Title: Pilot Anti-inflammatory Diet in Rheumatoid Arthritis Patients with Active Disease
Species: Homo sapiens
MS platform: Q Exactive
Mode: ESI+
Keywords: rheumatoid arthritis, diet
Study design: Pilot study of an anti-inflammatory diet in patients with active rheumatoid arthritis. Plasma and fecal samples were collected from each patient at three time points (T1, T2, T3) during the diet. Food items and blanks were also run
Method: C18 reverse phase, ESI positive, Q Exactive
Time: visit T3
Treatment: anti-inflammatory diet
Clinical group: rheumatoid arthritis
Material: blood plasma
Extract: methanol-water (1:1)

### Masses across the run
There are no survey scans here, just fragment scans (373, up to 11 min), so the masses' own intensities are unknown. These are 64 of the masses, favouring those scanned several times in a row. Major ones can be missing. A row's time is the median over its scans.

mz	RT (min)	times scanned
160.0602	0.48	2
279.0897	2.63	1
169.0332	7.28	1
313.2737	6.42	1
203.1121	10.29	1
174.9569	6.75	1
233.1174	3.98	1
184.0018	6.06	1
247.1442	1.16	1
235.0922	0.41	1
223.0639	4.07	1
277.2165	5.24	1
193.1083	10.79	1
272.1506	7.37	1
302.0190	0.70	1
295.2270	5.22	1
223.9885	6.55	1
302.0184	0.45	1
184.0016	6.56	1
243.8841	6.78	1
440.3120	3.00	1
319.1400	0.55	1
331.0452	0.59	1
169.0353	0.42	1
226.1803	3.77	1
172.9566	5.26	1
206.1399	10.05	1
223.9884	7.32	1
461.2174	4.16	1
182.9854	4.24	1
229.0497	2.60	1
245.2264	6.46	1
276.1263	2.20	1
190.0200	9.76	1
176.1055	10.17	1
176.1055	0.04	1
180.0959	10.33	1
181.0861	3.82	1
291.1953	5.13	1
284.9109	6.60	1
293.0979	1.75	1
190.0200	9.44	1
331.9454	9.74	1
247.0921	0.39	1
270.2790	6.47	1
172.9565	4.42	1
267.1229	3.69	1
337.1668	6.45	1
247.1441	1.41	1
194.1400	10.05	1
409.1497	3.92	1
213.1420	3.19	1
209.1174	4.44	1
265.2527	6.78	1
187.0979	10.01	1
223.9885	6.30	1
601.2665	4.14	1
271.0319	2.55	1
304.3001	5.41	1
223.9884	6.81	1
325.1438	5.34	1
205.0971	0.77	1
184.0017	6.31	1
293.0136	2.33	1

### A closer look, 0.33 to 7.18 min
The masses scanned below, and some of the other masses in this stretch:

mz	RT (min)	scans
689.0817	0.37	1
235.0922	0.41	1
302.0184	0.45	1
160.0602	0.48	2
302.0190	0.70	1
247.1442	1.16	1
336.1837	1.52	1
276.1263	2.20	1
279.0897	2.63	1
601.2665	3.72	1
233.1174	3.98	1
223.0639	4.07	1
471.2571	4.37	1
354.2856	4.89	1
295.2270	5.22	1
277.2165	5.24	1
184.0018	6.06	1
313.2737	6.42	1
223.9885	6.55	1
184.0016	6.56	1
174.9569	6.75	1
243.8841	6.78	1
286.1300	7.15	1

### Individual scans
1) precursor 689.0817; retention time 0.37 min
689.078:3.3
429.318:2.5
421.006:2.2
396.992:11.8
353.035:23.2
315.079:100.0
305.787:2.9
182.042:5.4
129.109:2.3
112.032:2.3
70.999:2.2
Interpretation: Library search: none. Formula candidates: C25H30NaO17S2+, score 0.12.

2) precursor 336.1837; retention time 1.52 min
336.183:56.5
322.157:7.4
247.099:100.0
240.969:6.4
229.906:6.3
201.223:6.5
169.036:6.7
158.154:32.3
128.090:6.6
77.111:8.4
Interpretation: Tentatively Hydroxychloroquine, CCN(CCO)CCCC(C)Nc1ccnc2cc(Cl)ccc12 (C18H26ClN3O, [M+H]+). Class: Quinolines and derivatives.
Annotated peaks: 158.154 C9H20NO+; 247.099 C14H16ClN2+; 336.183 C18H27ClN3O+ (precursor)
Chance of each structure for C18H26ClN3O [M+H]+: Hydroxychloroquine, CCN(CCO)CCCC(C)Nc1ccnc2cc(Cl)ccc12, p=62%; something else, p=38%

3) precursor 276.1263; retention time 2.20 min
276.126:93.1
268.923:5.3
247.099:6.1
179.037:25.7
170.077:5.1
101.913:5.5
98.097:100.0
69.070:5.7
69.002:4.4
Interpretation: Ion C15H19ClN3+, likely [M+H]+ of C15H18ClN3; structure open.
Annotated peaks: 69.070 C5H9+; 98.097 C6H12N+; 179.037 C9H8ClN2+; 247.099 C14H16ClN2+; 276.126 C15H19ClN3+ (precursor)
Chance of each structure for C15H18ClN3 [M+H]+: N-(azepan-4-yl)-7-chloroquinolin-4-amine, Clc1ccc2c(NC3CCCNCC3)ccnc2c1, p=14%; 7-chloro-N-(4-methylpiperidin-4-yl)quinolin-4-amine, CC1(Nc2ccnc3cc(Cl)ccc23)CCNCC1, p=4%; something else, p=82%

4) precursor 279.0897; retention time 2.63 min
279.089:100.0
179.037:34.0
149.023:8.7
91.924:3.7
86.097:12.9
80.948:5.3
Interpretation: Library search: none. Formula candidates: C14H16ClN2O2+, score 0.83. The first would be C14H15ClN2O2 as [M+H]+. Assuming C14H16ClN2O2+: fragments: 179.037 C9H8ClN2+, 86.097 C5H12N+.

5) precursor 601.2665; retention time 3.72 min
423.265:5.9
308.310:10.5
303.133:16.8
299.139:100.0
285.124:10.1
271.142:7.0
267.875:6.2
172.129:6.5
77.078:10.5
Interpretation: Ion C33H37N4O7+, likely [M+H]+ of C33H36N4O7; structure open.
Annotated peaks: 285.124 C16H17N2O3+; 299.139 C17H19N2O3+; 303.133 C16H19N2O4+

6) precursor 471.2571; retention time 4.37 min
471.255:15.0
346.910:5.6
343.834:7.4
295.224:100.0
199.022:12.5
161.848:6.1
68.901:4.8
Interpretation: Best ion formula, uncertain: C22H40NaO9+.
Annotated peaks: 199.022 C6H8NaO6+; 295.224 C16H32NaO3+; 471.255 C22H40NaO9+ (precursor)

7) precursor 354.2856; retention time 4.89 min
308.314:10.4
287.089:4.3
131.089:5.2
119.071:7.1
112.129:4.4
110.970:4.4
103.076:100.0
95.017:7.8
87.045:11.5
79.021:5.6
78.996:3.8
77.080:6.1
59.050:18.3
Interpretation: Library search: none. No confident formula. Low-mass fragments fit 119.071 C5H11O3+, 103.076 C5H11O2+, 87.045 C4H7O2+.

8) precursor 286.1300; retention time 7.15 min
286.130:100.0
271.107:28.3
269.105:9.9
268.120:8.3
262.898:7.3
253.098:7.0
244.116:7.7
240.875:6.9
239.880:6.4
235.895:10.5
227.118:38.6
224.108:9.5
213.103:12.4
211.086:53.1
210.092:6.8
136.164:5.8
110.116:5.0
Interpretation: Reads as metal adduct ion.

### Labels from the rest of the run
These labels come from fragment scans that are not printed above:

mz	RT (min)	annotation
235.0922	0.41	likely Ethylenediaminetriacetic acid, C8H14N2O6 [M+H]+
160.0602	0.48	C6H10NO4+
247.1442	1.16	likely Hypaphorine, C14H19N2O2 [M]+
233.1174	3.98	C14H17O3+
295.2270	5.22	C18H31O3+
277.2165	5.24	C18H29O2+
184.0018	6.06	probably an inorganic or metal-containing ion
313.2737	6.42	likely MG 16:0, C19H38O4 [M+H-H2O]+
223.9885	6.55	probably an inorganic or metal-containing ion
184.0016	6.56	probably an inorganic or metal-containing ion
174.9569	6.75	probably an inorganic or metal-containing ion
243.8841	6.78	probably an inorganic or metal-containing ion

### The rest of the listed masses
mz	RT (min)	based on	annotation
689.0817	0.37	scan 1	unlabelled
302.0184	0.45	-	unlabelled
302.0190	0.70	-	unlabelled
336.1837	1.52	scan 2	tentatively Hydroxychloroquine, C18H26ClN3O [M+H]+
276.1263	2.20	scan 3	probably C15H18ClN3 [M+H]+
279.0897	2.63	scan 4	unlabelled
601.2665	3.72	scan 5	probably C33H36N4O7 [M+H]+
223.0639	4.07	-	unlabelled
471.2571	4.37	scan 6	tentatively C22H40NaO9+
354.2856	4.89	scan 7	unlabelled
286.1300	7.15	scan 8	probably a metal adduct ion